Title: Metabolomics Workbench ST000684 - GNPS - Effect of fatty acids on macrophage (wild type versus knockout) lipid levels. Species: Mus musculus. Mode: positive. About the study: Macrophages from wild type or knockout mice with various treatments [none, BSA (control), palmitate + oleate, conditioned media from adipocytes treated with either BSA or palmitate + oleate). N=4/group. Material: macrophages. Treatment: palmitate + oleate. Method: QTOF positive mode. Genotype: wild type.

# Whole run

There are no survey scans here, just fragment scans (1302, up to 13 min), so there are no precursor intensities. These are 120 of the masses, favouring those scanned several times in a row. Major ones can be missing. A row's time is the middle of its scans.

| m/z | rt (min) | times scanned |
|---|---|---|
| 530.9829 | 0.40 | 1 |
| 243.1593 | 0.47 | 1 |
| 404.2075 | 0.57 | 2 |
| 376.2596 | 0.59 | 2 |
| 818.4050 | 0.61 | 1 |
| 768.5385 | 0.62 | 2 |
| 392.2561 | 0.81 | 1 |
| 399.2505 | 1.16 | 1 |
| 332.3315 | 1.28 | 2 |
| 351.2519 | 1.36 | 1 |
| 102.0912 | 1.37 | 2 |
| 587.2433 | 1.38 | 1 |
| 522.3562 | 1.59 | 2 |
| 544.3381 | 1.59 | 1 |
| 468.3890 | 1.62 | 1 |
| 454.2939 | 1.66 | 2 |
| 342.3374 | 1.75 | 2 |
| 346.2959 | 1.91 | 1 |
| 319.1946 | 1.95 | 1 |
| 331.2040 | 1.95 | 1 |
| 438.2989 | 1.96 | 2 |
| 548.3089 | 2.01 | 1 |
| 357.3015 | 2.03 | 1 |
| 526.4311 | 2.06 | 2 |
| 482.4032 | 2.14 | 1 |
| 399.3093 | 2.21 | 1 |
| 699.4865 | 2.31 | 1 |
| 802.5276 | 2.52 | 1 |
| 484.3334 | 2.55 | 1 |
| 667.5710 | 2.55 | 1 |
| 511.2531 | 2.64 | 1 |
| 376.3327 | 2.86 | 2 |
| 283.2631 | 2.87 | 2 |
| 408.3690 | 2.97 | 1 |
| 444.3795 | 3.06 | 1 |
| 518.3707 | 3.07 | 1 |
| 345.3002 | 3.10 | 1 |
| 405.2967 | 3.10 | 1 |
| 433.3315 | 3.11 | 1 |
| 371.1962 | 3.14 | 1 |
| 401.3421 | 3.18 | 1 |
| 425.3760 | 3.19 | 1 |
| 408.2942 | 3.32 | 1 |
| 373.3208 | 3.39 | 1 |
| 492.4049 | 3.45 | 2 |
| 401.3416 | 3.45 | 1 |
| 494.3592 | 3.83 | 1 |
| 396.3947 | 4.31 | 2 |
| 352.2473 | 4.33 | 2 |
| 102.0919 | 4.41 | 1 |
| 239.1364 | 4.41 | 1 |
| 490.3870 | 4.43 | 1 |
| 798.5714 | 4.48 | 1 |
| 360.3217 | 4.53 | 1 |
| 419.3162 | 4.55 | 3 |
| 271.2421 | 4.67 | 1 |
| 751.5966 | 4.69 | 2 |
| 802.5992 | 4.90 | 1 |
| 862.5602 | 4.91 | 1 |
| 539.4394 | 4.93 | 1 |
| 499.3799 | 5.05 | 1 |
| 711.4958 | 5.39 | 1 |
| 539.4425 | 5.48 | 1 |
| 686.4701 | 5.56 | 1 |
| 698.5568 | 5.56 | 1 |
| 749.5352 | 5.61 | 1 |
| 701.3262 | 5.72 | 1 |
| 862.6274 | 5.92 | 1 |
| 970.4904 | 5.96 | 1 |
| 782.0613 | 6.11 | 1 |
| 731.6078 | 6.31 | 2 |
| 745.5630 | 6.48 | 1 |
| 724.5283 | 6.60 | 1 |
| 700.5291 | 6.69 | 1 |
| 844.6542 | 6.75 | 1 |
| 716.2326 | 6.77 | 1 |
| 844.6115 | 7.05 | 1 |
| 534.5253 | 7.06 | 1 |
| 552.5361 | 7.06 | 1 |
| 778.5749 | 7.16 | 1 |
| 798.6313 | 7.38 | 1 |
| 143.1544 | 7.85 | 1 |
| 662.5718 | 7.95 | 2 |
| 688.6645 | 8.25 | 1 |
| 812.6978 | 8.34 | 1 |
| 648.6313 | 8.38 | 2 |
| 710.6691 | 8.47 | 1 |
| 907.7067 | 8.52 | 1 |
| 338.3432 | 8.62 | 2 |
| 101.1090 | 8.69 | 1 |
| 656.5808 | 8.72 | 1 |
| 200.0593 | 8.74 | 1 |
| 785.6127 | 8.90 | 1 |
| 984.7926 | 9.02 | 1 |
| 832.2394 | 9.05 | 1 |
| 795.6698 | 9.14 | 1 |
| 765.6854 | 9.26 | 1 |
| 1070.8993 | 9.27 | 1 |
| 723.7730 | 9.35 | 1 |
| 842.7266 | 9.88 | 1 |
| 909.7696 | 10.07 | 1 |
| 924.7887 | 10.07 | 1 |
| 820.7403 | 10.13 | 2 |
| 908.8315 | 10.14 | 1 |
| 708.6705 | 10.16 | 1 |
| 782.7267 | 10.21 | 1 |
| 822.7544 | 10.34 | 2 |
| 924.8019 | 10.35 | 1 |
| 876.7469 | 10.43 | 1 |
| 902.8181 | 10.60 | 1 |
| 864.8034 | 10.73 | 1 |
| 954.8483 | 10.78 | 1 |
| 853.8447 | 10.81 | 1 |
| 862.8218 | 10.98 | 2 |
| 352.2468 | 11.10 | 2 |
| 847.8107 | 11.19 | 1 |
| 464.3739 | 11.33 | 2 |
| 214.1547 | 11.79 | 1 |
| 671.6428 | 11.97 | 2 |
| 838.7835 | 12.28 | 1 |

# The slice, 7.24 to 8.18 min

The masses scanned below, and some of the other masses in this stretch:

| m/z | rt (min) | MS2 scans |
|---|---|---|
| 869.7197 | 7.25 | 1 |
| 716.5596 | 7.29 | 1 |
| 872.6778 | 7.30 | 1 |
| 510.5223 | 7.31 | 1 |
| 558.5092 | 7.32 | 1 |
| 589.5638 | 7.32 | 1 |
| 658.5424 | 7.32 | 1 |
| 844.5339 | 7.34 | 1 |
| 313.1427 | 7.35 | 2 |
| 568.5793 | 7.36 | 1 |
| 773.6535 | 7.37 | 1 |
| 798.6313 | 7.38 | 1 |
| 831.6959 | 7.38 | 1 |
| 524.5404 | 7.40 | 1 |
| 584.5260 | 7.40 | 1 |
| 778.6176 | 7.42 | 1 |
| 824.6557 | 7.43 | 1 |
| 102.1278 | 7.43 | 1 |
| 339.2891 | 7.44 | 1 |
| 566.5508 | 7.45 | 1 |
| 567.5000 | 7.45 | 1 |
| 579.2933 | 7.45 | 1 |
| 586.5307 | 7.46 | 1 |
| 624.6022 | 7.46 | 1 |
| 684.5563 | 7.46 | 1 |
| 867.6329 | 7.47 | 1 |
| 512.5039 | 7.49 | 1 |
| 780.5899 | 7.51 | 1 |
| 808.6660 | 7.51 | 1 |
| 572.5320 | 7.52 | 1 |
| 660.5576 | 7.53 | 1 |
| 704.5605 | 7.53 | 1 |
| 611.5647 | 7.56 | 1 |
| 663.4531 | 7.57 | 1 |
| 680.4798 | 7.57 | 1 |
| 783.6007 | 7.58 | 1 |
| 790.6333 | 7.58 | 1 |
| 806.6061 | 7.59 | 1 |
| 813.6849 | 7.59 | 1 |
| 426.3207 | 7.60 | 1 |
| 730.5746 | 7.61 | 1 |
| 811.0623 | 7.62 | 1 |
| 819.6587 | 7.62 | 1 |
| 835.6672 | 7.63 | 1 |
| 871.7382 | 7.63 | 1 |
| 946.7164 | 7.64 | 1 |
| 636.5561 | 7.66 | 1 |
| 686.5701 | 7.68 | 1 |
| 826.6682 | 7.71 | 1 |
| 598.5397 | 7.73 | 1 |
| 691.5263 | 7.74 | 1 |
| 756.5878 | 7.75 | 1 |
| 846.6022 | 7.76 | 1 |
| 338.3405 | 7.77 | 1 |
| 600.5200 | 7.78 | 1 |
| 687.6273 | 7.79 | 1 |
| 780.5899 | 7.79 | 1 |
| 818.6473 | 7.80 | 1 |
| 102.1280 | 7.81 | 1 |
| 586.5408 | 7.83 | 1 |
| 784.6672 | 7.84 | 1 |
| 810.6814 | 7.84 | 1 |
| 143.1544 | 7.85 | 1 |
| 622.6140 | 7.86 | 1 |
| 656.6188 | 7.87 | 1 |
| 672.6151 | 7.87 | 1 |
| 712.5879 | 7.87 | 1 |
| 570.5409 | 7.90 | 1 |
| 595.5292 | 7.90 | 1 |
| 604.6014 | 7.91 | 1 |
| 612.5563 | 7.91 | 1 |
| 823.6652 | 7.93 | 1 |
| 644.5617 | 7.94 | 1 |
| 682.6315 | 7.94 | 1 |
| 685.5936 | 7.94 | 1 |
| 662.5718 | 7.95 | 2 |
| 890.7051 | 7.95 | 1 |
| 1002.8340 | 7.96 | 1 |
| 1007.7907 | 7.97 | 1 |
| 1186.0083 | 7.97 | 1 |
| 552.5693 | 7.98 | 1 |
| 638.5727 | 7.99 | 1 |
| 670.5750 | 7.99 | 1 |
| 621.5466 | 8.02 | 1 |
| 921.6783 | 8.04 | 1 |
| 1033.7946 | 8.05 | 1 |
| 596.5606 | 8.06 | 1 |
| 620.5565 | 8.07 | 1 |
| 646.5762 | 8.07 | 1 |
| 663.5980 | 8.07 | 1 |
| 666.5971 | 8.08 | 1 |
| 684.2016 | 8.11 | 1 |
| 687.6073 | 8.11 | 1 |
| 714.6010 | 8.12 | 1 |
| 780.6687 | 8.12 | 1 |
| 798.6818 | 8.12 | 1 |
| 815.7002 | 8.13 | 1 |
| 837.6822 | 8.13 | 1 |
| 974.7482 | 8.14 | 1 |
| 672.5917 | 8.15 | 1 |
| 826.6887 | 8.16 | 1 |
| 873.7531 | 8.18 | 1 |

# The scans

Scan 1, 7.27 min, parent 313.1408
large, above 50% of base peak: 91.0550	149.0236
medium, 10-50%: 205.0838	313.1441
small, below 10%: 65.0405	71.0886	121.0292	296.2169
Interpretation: By mass alone: 91.0550 C7H7+. Commonly read as 91.0550 (benzyl or tropylium), though other structures fit. Candidate ion formulas, none certain: C17H22NaO4+ 0.13. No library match.

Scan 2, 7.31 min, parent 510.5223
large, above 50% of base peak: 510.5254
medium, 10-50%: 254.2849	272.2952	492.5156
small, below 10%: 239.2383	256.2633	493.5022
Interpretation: Likely formula C33H67NO2 ([M+H]+, ion C33H68NO2+). (p = 0.97).
Possible structures for C33H67NO2 [M+H]+ (probability): 18% N-[(2R)-2-hydroxyheptadecyl]hexadecanamide, CCCCCCCCCCCCCCCC(=O)NCC(O)CCCCCCCCCCCCCCC; 10% CCCCCCCCCCCCCCCC(=O)NC(C)C(O)CCCCCCCCCCCCCC (in silico); 72% other
Peak formulas, by exact mass: m/z 510.5254 C33H68NO2+ (precursor); m/z 492.5156 C33H66NO+ (loss of H2O); m/z 272.2952 C17H38NO+; m/z 256.2633 C16H34NO+; m/z 254.2849 C17H36N+

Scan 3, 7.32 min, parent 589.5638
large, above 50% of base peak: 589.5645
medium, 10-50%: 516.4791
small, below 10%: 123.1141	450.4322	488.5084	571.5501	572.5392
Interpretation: Candidate ion formulas, none certain: C38H73N2O2+ 0.88. Top candidate: [M+H]+ of C38H72N2O2. Assuming C38H73N2O2+: peaks explained: 572.5392 C38H70NO2+, 516.4791 C34H62NO2+, 450.4322 C29H56NO2+. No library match.

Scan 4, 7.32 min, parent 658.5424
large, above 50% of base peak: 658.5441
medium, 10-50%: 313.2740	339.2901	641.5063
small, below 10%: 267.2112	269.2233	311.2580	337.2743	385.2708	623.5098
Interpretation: Best ion formula, uncertain: C41H72NO5+.
Peak formulas, by exact mass: m/z 658.5441 C41H72NO5+ (precursor); m/z 339.2901 C21H39O3+; m/z 337.2743 C21H37O3+; m/z 313.2740 C19H37O3+; m/z 311.2580 C19H35O3+; m/z 267.2112 C20H27+

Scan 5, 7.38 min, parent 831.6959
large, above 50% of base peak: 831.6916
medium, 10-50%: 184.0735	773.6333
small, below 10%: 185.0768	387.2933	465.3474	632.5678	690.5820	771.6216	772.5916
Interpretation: Best ion formula, uncertain: C47H96N2O7P+. (p = 0.65).
Peak formulas, by exact mass: m/z 831.6916 C47H96N2O7P+ (precursor); m/z 465.3474 C23H50N2O5P+; m/z 184.0735 C5H15NO4P+

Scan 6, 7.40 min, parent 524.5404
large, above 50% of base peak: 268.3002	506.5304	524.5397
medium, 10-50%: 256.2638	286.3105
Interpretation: Likely formula C34H69NO2 ([M+H]+, ion C34H70NO2+). (p = 0.99).
Peak formulas, by exact mass: m/z 524.5397 C34H70NO2+ (precursor); m/z 506.5304 C34H68NO+ (loss of H2O); m/z 286.3105 C18H40NO+; m/z 268.3002 C18H38N+; m/z 256.2638 C16H34NO+

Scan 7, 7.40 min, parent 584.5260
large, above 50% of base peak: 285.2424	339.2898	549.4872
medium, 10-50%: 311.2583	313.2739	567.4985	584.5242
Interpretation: Level 3: DG 32:1 | C35H66O5 | [M+NH4]+.
Peak formulas, by exact mass: m/z 584.5242 C35H70NO5+ (precursor); m/z 567.4985 C35H67O5+ (loss of NH3); m/z 549.4872 C35H65O4+ (loss of H2O + NH3); m/z 339.2898 C21H39O3+; m/z 313.2739 C19H37O3+; m/z 311.2583 C19H35O3+; m/z 285.2424 C17H33O3+

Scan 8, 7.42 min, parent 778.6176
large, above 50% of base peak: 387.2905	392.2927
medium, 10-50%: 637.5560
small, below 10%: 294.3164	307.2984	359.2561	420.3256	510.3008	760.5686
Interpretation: [M+Na]+ of HexCer 38:1;O2, C44H85NO8. This ion alone may not settle the call. (p = 0.91).
Peak formulas, by exact mass: m/z 387.2905 C25H39O3+; m/z 359.2561 C21H36NaO3+

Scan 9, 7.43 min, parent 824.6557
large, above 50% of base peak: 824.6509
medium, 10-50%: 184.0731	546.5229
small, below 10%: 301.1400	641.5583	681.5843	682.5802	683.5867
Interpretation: Level 3: PC O-40:4 | C48H90NO7P | [M+H]+.
Peak formulas, by exact mass: m/z 824.6509 C48H91NO7P+ (precursor); m/z 546.5229 C36H68NO2+; m/z 301.1400 C11H26O7P+; m/z 184.0731 C5H15NO4P+

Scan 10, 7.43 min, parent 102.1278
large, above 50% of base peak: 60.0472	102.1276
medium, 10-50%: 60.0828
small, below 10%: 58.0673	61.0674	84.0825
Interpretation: Best ion formula, uncertain: C6H16N+.

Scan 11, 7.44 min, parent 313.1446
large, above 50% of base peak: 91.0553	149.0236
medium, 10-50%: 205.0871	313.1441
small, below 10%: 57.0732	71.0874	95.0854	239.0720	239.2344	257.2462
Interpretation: [M+H]+ of C19H20O4; probably Benzyl butyl phthalate, CCCCOC(=O)c1ccccc1C(=O)OCc1ccccc1 or a near isomer. This scan alone may not settle the call. (p = 0.85).
Peak formulas, by exact mass: m/z 313.1441 C19H21O4+ (precursor); m/z 205.0871 C12H13O3+; m/z 149.0236 C8H5O3+; m/z 91.0553 C7H7+

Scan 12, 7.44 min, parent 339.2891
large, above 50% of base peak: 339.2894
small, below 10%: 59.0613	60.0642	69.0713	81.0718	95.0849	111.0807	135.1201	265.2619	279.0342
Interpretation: Best ion formula, uncertain: C21H39O3+. Possibly formed in the source.

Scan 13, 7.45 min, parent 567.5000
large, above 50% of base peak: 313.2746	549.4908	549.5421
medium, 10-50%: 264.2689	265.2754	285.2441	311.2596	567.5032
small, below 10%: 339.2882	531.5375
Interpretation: Appears at about the same time as scan 7, and together they fit one molecule, C35H66O5, as [M+NH4]+ there and [M+H]+ here. The ion is then C35H67O5+.
Peak formulas, by exact mass: m/z 567.5032 C35H67O5+ (precursor); m/z 549.4908 C35H65O4+ (loss of H2O); m/z 339.2882 C21H39O3+; m/z 313.2746 C19H37O3+; m/z 311.2596 C19H35O3+; m/z 285.2441 C17H33O3+

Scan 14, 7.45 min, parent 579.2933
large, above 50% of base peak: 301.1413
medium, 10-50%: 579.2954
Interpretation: The ion is C32H44NaO8+. This scan alone may not settle the call. (p = 0.97).
Peak formulas, by exact mass: m/z 579.2954 C32H44NaO8+ (precursor); m/z 301.1413 C16H22NaO4+

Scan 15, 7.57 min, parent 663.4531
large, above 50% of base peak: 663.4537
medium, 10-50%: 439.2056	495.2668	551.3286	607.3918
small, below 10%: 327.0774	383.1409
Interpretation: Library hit: Tris(2,4-di-tert-butylphenyl)phosphate; C42H63O4P; [M+H]+; CC(C)(C)c1ccc(OP(=O)(Oc2ccc(C(C)(C)C)cc2C(C)(C)C)Oc2ccc(C(C)(C)C)cc2C(C)(C)C)c(C(C)(C)C)c1.
Peak formulas, by exact mass: m/z 663.4537 C42H64O4P+ (precursor); m/z 607.3918 C38H56O4P+ (loss of C4H8); m/z 551.3286 C34H48O4P+; m/z 495.2668 C30H40O4P+; m/z 439.2056 C26H32O4P+; m/z 383.1409 C22H24O4P+

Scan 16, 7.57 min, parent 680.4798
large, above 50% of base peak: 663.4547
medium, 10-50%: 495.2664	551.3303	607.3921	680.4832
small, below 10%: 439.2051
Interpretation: Elutes with scan 15, and the two masses fit one molecule, C42H63O4P, as [M+H]+ there and [M+NH4]+ here. [M+NH4]+ of C42H63O4P; best candidate, uncertain: Tris(2,4-di-tert-butylphenyl)phosphate, CC(C)(C)c1ccc(OP(=O)(Oc2ccc(C(C)(C)C)cc2C(C)(C)C)Oc2ccc(C(C)(C)C)cc2C(C)(C)C)c(C(C)(C)C)c1. (p = 0.50). Likely class: Organic phosphoric acids and derivatives.
Possible structures for C42H63O4P [M+NH4]+ (probability): 50% Tris(2,4-di-tert-butylphenyl)phosphate, CC(C)(C)c1ccc(OP(=O)(Oc2ccc(C(C)(C)C)cc2C(C)(C)C)Oc2ccc(C(C)(C)C)cc2C(C)(C)C)c(C(C)(C)C)c1; 4% tris(3,5-ditert-butylphenyl) phosphate, CC(C)(C)c1cc(OP(=O)(Oc2cc(C(C)(C)C)cc(C(C)(C)C)c2)Oc2cc(C(C)(C)C)cc(C(C)(C)C)c2)cc(C(C)(C)C)c1; 46% other
Peak formulas, by exact mass: m/z 680.4832 C42H67NO4P+ (precursor); m/z 663.4547 C42H64O4P+ (loss of NH3); m/z 607.3921 C38H56O4P+ (loss of C4H11N); m/z 551.3303 C34H48O4P+; m/z 495.2664 C30H40O4P+; m/z 439.2051 C26H32O4P+

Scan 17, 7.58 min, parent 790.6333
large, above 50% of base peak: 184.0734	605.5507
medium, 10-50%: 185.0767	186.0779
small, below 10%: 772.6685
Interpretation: phosphatidylcholine; PC 36:0; C44H88NO8P; [M+H]+. Only the total of carbons and double bonds is known.
Peak formulas, by exact mass: m/z 605.5507 C39H73O4+; m/z 184.0734 C5H15NO4P+

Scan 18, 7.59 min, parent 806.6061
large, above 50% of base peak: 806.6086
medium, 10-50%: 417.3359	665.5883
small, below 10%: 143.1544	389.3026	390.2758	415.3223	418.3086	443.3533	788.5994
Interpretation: Likely formula C47H84NO7P ([M+H]+, ion C47H85NO7P+). (p = 0.96). Likely class: Glycerophospholipids.
Peak formulas, by exact mass: m/z 806.6086 C47H85NO7P+ (precursor); m/z 788.5994 C47H83NO6P+ (loss of H2O); m/z 665.5883 C45H77O3+; m/z 443.3533 C29H47O3+; m/z 417.3359 C27H45O3+; m/z 415.3223 C27H43O3+; m/z 390.2758 C20H41NO4P+

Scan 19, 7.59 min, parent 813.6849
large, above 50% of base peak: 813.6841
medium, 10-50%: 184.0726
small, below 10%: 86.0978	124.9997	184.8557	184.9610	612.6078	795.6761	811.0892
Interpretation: Fragments are those of a sphingomyelin. Mass fits SM 42:2;O2, C47H93N2O6P, as [M+H]+.
Peak formulas, by exact mass: m/z 813.6841 C47H94N2O6P+ (precursor); m/z 795.6761 C47H92N2O5P+ (loss of H2O); m/z 184.0726 C5H15NO4P+; m/z 124.9997 C2H6O4P+

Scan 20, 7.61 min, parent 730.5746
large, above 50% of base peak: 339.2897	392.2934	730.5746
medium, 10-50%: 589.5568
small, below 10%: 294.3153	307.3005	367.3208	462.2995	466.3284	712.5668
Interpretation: Tentatively the lipid PE O-36:2 (C41H80NO7P, [M+H]+). (p = 0.55).
Peak formulas, by exact mass: m/z 730.5746 C41H81NO7P+ (precursor); m/z 712.5668 C41H79NO6P+ (loss of H2O); m/z 589.5568 C39H73O3+; m/z 462.2995 C23H45NO6P+; m/z 367.3208 C23H43O3+; m/z 339.2897 C21H39O3+; m/z 307.3005 C21H39O+; m/z 294.3153 C20H40N+

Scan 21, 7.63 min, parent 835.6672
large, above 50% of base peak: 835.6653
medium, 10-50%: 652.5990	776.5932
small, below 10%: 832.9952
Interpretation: Appears at about the same time as scan 19, and together they fit one molecule, C47H93N2O6P, as [M+H]+ there and [M+Na]+ here. Probably SM 42:2;O2, C47H93N2O6P, as [M+Na]+. (p = 0.82).
Peak formulas, by exact mass: m/z 835.6653 C47H93N2NaO6P+ (precursor); m/z 776.5932 C44H84NNaO6P+ (loss of C3H9N); m/z 652.5990 C42H79NNaO2+

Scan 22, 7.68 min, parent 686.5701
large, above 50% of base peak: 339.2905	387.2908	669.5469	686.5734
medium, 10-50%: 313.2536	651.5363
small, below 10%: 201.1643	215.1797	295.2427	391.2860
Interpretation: [M+NH4]+ of DG 18:1_22:5, C43H72O5 (rule-based lipid annotation).
Peak formulas, by exact mass: m/z 686.5734 C43H76NO5+ (precursor); m/z 669.5469 C43H73O5+ (loss of NH3); m/z 651.5363 C43H71O4+ (loss of H2O + NH3); m/z 391.2860 C24H39O4+; m/z 387.2908 C25H39O3+; m/z 339.2905 C21H39O3+; m/z 313.2536 C22H33O+; m/z 295.2427 C22H31+; m/z 215.1797 C16H23+; m/z 201.1643 C15H21+

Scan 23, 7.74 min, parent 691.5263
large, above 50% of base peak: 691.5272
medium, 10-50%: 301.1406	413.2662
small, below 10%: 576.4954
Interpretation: Comes out with scan 22, and together they fit one molecule, C43H72O5, as [M+NH4]+ there and [M+Na]+ here. So this ion is probably C43H72NaO5+.
Peak formulas, by exact mass: m/z 691.5272 C43H72NaO5+ (precursor); m/z 413.2662 C24H38NaO4+; m/z 301.1406 C16H22NaO4+

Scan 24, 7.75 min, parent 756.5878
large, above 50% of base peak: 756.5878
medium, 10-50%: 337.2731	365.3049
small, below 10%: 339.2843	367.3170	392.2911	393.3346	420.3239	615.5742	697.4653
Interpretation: Likely formula C43H82NO7P ([M+H]+, ion C43H83NO7P+). (p = 0.98). Likely class: Glycerophospholipids.
Peak formulas, by exact mass: m/z 756.5878 C43H83NO7P+ (precursor); m/z 615.5742 C41H75O3+; m/z 420.3239 C22H47NO4P+; m/z 393.3346 C25H45O3+; m/z 392.2911 C20H43NO4P+; m/z 365.3049 C23H41O3+; m/z 337.2731 C21H37O3+

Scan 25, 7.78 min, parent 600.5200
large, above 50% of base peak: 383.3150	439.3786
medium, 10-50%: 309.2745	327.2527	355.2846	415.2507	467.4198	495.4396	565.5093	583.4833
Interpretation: [M+NH4]+ of TG 32:0, C35H66O6 (rule-based lipid annotation). Only the total of carbons and double bonds is known.
Peak formulas, by exact mass: m/z 495.4396 C31H59O4+; m/z 439.3786 C27H51O4+; m/z 383.3150 C23H43O4+; m/z 355.2846 C21H39O4+; m/z 327.2527 C19H35O4+

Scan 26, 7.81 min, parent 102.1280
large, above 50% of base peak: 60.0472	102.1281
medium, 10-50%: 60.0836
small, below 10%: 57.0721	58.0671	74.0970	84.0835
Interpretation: Best ion formula, uncertain: C6H16N+.

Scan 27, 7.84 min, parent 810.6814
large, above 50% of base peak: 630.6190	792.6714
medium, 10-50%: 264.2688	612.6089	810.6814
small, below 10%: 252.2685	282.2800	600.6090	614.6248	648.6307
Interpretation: Tentatively the lipid HexCer 42:2;O2 (C48H91NO8, [M+H]+). (p = 0.55).
Peak formulas, by exact mass: m/z 810.6814 C48H92NO8+ (precursor); m/z 792.6714 C48H90NO7+ (loss of H2O); m/z 648.6307 C42H82NO3+; m/z 630.6190 C42H80NO2+; m/z 614.6248 C42H80NO+; m/z 612.6089 C42H78NO+; m/z 264.2688 C18H34N+

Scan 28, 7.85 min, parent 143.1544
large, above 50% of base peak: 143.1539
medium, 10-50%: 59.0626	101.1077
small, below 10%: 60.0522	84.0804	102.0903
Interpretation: Likely formula C8H18N2 ([M+H]+, ion C8H19N2+). (p = 0.87). Likely class: Organonitrogen compounds.
Possible structures for C8H18N2 [M+H]+ (probability): 6% N,N'-di(propan-2-yl)ethene-1,2-diamine, CC(C)NC=CNC(C)C; 6% N,N'-di(propan-2-yl)ethanimidamide, CC(=NC(C)C)NC(C)C; 88% other
Peak formulas, by exact mass: m/z 143.1539 C8H19N2+ (precursor); m/z 101.1077 C5H13N2+ (loss of C3H6); m/z 84.0804 C5H10N+ (loss of C3H9N)

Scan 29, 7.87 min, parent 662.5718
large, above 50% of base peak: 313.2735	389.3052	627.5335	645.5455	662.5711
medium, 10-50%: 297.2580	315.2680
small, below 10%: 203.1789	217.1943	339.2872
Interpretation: The fragments point to diacylglycerol: DG 16:0_22:4, C41H72O5, [M+NH4]+.
Peak formulas, by exact mass: m/z 662.5711 C41H76NO5+ (precursor); m/z 645.5455 C41H73O5+ (loss of NH3); m/z 627.5335 C41H71O4+ (loss of H2O + NH3); m/z 389.3052 C25H41O3+; m/z 315.2680 C22H35O+; m/z 313.2735 C19H37O3+; m/z 297.2580 C22H33+; m/z 217.1943 C16H25+; m/z 203.1789 C15H23+

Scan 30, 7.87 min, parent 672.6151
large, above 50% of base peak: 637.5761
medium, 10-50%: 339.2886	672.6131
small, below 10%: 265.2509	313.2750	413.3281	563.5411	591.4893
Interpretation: C40H82NO6+ fits the precursor's mass; [M+NH4]+ of C40H78O6. Structure not assigned.
Peak formulas, by exact mass: m/z 672.6131 C40H82NO6+ (precursor); m/z 637.5761 C40H77O5+ (loss of H2O + NH3); m/z 563.5411 C37H71O3+; m/z 339.2886 C21H39O3+

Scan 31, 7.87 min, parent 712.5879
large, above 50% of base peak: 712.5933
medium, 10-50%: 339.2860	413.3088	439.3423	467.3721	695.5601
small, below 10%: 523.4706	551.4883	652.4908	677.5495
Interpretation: Precursor loses NH3 to 695.5601, H2O + NH3 to 677.5495. No confident formula. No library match.

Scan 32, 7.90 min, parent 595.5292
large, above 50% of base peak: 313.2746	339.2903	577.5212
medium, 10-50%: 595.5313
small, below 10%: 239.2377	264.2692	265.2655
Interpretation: Best ion formula, uncertain: C37H71O5+.
Peak formulas, by exact mass: m/z 595.5313 C37H71O5+ (precursor); m/z 577.5212 C37H69O4+ (loss of H2O); m/z 339.2903 C21H39O3+; m/z 313.2746 C19H37O3+

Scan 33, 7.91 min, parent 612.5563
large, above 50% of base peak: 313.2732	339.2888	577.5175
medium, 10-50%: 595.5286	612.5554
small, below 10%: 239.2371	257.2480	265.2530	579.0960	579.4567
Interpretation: The fragments point to diacylglycerol: DG 16:0_18:1, C37H70O5, [M+NH4]+.
Peak formulas, by exact mass: m/z 612.5554 C37H74NO5+ (precursor); m/z 595.5286 C37H71O5+ (loss of NH3); m/z 577.5175 C37H69O4+ (loss of H2O + NH3); m/z 339.2888 C21H39O3+; m/z 313.2732 C19H37O3+; m/z 265.2530 C18H33O+; m/z 257.2480 C16H33O2+; m/z 239.2371 C16H31O+

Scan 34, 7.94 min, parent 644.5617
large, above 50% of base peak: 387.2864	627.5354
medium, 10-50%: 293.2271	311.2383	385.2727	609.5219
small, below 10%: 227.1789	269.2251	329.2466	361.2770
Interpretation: Best ion formula, uncertain: C41H74NO4+.
Peak formulas, by exact mass: m/z 627.5354 C41H71O4+ (loss of NH3); m/z 609.5219 C41H69O3+ (loss of H2O + NH3); m/z 329.2466 C22H33O2+; m/z 311.2383 C22H31O+; m/z 293.2271 C22H29+; m/z 269.2251 C20H29+; m/z 227.1789 C17H23+

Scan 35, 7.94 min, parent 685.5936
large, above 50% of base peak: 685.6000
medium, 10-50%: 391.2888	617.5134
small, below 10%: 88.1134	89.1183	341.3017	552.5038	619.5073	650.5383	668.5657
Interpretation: Precursor loses NH3 to 668.5657. No confident formula. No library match.

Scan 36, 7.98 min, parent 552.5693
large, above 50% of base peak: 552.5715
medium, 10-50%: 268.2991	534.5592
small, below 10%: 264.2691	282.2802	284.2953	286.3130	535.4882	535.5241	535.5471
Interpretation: Likely formula C36H73NO2 ([M+H]+, ion C36H74NO2+). (p = 0.98).
Peak formulas, by exact mass: m/z 552.5715 C36H74NO2+ (precursor); m/z 535.5471 C36H71O2+ (loss of NH3); m/z 534.5592 C36H72NO+ (loss of H2O); m/z 284.2953 C18H38NO+; m/z 268.2991 C18H38N+; m/z 264.2691 C18H34N+

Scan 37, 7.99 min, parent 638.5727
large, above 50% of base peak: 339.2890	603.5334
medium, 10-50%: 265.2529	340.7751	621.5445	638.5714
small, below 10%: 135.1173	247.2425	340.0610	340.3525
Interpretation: The fragments point to diacylglycerol: DG 18:1_18:1, C39H72O5, [M+NH4]+. Chain lengths come from the fragments; sn-positions and double-bond positions are open.
Peak formulas, by exact mass: m/z 638.5714 C39H76NO5+ (precursor); m/z 621.5445 C39H73O5+ (loss of NH3); m/z 603.5334 C39H71O4+ (loss of H2O + NH3); m/z 339.2890 C21H39O3+; m/z 265.2529 C18H33O+; m/z 247.2425 C18H31+

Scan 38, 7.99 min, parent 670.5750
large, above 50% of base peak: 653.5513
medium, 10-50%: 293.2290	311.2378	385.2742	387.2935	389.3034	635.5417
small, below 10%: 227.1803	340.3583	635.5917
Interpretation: Likely formula C43H72O4 ([M+NH4]+, ion C43H76NO4+). (p = 0.85). Likely class: Glycerolipids.
Peak formulas, by exact mass: m/z 653.5513 C43H73O4+ (loss of NH3); m/z 635.5417 C43H71O3+ (loss of H2O + NH3); m/z 389.3034 C25H41O3+; m/z 385.2742 C25H37O3+; m/z 340.3583 C22H46NO+; m/z 311.2378 C22H31O+; m/z 227.1803 C17H23+

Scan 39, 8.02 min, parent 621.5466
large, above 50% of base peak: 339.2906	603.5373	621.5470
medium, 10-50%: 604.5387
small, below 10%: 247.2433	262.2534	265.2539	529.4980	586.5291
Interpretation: Elutes with scan 37, and the two masses fit one molecule, C39H72O5, as [M+NH4]+ there and [M+H]+ here. The ion is then C39H73O5+.
Peak formulas, by exact mass: m/z 621.5470 C39H73O5+ (precursor); m/z 603.5373 C39H71O4+ (loss of H2O); m/z 339.2906 C21H39O3+; m/z 265.2539 C18H33O+

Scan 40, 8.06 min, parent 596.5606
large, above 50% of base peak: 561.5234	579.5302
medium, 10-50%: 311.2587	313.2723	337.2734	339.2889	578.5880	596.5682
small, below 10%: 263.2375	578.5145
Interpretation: Best ion formula, uncertain: C37H74NO4+.
Peak formulas, by exact mass: m/z 596.5682 C37H74NO4+ (precursor); m/z 561.5234 C37H69O3+ (loss of H2O + NH3); m/z 339.2889 C21H39O3+; m/z 313.2723 C19H37O3+; m/z 311.2587 C19H35O3+

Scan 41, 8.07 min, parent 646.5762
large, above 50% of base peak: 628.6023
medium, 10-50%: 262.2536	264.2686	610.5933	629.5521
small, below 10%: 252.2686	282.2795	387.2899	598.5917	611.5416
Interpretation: The ion is C41H76NO4+. Some main peaks are unassigned, so the spectrum may be mixed.

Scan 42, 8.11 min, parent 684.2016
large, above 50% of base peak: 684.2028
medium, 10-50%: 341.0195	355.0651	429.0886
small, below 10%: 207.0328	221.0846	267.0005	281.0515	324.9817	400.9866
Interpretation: Likely siloxane background ion. (p = 0.95)

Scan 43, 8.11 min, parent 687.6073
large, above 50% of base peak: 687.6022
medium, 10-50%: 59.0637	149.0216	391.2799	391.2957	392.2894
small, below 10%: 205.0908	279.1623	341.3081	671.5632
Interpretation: Best ion formula, uncertain: C43H79N2O4+. This ion alone may not settle the call.

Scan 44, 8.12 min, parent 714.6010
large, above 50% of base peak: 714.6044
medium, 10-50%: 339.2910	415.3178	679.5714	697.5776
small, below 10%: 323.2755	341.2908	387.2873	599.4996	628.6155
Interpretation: diacylglycerol; DG 18:1_24:5; C45H76O5; [M+NH4]+.
Peak formulas, by exact mass: m/z 714.6044 C45H80NO5+ (precursor); m/z 697.5776 C45H77O5+ (loss of NH3); m/z 339.2910 C21H39O3+

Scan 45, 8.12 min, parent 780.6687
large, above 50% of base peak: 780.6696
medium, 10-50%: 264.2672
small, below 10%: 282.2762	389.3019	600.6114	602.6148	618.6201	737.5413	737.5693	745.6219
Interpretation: The ion is C47H90NO7+. This scan alone may not settle the call.

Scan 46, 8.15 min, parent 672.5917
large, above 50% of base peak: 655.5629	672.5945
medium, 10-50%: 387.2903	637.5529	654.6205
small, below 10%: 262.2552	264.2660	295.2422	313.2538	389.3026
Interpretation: Likely formula C43H74O4 ([M+NH4]+, ion C43H78NO4+). (p = 0.99). Likely class: Glycerolipids.
Peak formulas, by exact mass: m/z 672.5945 C43H78NO4+ (precursor); m/z 655.5629 C43H75O4+ (loss of NH3); m/z 637.5529 C43H73O3+ (loss of H2O + NH3); m/z 387.2903 C25H39O3+; m/z 313.2538 C22H33O+; m/z 295.2422 C22H31+

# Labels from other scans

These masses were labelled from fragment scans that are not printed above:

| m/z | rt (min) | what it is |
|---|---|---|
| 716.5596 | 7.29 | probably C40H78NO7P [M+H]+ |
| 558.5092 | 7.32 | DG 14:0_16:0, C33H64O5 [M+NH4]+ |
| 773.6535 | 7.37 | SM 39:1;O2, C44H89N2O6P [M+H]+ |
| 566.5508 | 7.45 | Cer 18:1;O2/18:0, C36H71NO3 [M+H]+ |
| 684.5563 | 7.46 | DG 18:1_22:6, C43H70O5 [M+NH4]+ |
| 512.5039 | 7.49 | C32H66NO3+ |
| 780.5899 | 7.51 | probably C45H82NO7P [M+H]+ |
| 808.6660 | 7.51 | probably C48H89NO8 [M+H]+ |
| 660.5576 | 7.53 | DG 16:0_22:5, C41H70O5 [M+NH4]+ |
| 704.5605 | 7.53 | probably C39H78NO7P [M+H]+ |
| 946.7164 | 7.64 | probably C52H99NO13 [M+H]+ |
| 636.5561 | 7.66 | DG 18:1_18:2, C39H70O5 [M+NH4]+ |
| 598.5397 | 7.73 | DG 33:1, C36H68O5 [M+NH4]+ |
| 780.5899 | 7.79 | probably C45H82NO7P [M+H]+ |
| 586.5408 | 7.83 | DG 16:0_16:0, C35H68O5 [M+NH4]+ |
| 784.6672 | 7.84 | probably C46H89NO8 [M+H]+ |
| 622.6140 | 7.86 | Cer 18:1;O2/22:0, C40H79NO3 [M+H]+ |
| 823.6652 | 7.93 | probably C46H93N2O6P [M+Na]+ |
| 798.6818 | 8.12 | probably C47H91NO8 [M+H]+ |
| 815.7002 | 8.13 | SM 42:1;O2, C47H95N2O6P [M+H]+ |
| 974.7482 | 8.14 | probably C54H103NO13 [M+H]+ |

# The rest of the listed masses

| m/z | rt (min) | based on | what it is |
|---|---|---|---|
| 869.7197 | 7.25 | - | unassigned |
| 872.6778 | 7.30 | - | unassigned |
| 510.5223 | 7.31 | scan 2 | probably C33H67NO2 [M+H]+ |
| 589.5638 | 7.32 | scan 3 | unassigned |
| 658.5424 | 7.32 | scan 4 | tentatively C41H72NO5+ |
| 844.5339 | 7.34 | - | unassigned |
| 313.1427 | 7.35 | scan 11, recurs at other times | likely Benzyl butyl phthalate or an isomer, C19H20O4 [M+H]+, usually a lab contaminant (perhaps background, or a peak's tail) |
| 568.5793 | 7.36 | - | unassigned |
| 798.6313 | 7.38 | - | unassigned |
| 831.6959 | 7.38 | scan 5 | tentatively C47H96N2O7P+ |
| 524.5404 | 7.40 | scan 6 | probably C34H69NO2 [M+H]+ |
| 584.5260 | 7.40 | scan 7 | DG 32:1, C35H66O5 [M+NH4]+ |
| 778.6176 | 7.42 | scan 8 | likely HexCer 38:1;O2, C44H85NO8 [M+Na]+ |
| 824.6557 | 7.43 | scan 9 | PC O-40:4, C48H90NO7P [M+H]+ |
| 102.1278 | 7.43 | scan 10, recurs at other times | tentatively C6H16N+ (perhaps background, or a peak's tail) |
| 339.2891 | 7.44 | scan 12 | tentatively C21H39O3+ |
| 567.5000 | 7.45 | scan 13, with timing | probably [M+H]+ of the molecule that gives 584.5260 (DG 32:1) |
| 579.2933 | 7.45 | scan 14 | probably C32H44NaO8+ |
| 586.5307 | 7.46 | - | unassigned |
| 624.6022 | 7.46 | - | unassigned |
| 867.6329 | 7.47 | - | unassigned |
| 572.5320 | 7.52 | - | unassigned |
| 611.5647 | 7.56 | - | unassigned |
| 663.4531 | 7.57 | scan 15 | putatively Tris(2,4-di-tert-butylphenyl)phosphate, C42H63O4P [M+H]+, usually a lab contaminant |
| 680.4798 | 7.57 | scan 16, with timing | probably [M+NH4]+ of the molecule that gives 663.4531 (putatively Tris(2,4-di-tert-butylphenyl)phosphate), usually a lab contaminant |
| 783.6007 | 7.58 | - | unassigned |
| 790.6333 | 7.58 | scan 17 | PC 36:0, C44H88NO8P [M+H]+ |
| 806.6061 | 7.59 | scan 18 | probably C47H84NO7P [M+H]+ |
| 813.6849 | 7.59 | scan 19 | SM 42:2;O2, C47H93N2O6P [M+H]+ |
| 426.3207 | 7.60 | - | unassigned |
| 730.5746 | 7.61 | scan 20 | tentatively PE O-36:2, C41H80NO7P [M+H]+ |
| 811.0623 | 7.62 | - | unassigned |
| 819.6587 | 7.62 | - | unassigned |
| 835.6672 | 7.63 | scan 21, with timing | probably [M+Na]+ of the molecule that gives 813.6849 (SM 42:2;O2) |
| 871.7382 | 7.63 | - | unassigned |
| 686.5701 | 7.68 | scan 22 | DG 18:1_22:5, C43H72O5 [M+NH4]+ |
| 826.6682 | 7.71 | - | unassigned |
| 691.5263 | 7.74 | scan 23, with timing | probably [M+Na]+ of the molecule that gives 686.5701 (DG 18:1_22:5) |
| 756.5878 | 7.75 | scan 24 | probably C43H82NO7P [M+H]+ |
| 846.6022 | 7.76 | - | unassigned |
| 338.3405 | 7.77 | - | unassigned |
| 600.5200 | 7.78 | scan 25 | TG 32:0, C35H66O6 [M+NH4]+ |
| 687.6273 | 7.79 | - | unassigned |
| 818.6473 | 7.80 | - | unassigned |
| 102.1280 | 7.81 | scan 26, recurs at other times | tentatively C6H16N+ (perhaps background, or a peak's tail) |
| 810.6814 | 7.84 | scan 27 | tentatively HexCer 42:2;O2, C48H91NO8 [M+H]+ |
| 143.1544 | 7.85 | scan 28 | probably C8H18N2 [M+H]+ |
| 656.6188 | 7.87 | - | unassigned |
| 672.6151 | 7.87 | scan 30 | probably C40H78O6 [M+NH4]+ |
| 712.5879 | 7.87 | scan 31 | unassigned |
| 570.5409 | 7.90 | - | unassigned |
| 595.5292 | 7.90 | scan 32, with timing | probably [M+H]+ of the molecule that gives 612.5563 (DG 16:0_18:1) |
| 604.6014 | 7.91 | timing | probably [M+H-H2O]+ of the molecule that gives 622.6140 (Cer 18:1;O2/22:0) |
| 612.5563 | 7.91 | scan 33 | DG 16:0_18:1, C37H70O5 [M+NH4]+ |
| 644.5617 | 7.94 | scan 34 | tentatively C41H74NO4+ |
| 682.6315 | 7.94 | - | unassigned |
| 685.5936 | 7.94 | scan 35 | unassigned |
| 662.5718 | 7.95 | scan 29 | DG 16:0_22:4, C41H72O5 [M+NH4]+ |
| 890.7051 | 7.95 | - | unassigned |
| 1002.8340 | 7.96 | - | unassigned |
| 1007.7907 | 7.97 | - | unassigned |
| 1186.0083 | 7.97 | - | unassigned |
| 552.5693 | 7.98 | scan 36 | probably C36H73NO2 [M+H]+ |
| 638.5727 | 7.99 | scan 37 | DG 18:1_18:1, C39H72O5 [M+NH4]+ |
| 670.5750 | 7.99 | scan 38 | probably C43H72O4 [M+NH4]+ |
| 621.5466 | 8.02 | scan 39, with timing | probably [M+H]+ of the molecule that gives 638.5727 (DG 18:1_18:1) |
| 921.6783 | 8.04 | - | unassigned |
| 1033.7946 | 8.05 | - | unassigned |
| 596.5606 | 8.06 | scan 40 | tentatively C37H74NO4+ |
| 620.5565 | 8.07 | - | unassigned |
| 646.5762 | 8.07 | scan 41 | probably C41H76NO4+ (the spectrum may be mixed) |
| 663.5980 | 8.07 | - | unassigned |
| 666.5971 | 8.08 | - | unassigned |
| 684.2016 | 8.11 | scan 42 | probably a siloxane background ion |
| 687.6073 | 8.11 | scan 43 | tentatively C43H79N2O4+ |
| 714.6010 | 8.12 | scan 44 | DG 18:1_24:5, C45H76O5 [M+NH4]+ |
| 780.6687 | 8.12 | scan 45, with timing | probably [M+H-H2O]+ of the molecule that gives 798.6818 (C47H91NO8) |
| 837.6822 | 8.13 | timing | probably [M+Na]+ of the molecule that gives 815.7002 (SM 42:1;O2) |
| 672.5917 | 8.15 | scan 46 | probably C43H74O4 [M+NH4]+ |
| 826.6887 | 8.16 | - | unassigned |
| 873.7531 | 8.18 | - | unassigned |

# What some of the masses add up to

- At 7.40 min, 2 masses probably come from one molecule, DG 32:1 (C35H66O5): 584.5260 [M+NH4]+ and 567.5000 [M+H]+.
- At 7.57 min, 2 masses probably come from one molecule, putatively Tris(2,4-di-tert-butylphenyl)phosphate (C42H63O4P), usually a lab contaminant: 663.4531 [M+H]+ and 680.4798 [M+NH4]+.
- At 7.59 min, 2 masses probably come from one molecule, SM 42:2;O2 (C47H93N2O6P): 813.6849 [M+H]+ and 835.6672 [M+Na]+.
- At 7.68 min, 2 masses probably come from one molecule, DG 18:1_22:5 (C43H72O5): 686.5701 [M+NH4]+ and 691.5263 [M+Na]+.
- At 7.86 min, 2 masses probably come from one molecule, Cer 18:1;O2/22:0 (C40H79NO3): 622.6140 [M+H]+ and 604.6014 [M+H-H2O]+.
- At 7.91 min, 2 masses probably come from one molecule, DG 16:0_18:1 (C37H70O5): 612.5563 [M+NH4]+ and 595.5292 [M+H]+.
- At 7.99 min, 2 masses probably come from one molecule, DG 18:1_18:1 (C39H72O5): 638.5727 [M+NH4]+ and 621.5466 [M+H]+.
- At 8.12 min, 2 masses probably come from one molecule, C47H91NO8: 798.6818 [M+H]+ and 780.6687 [M+H-H2O]+.
- At 8.13 min, 2 masses probably come from one molecule, SM 42:1;O2 (C47H95N2O6P): 815.7002 [M+H]+ and 837.6822 [M+Na]+.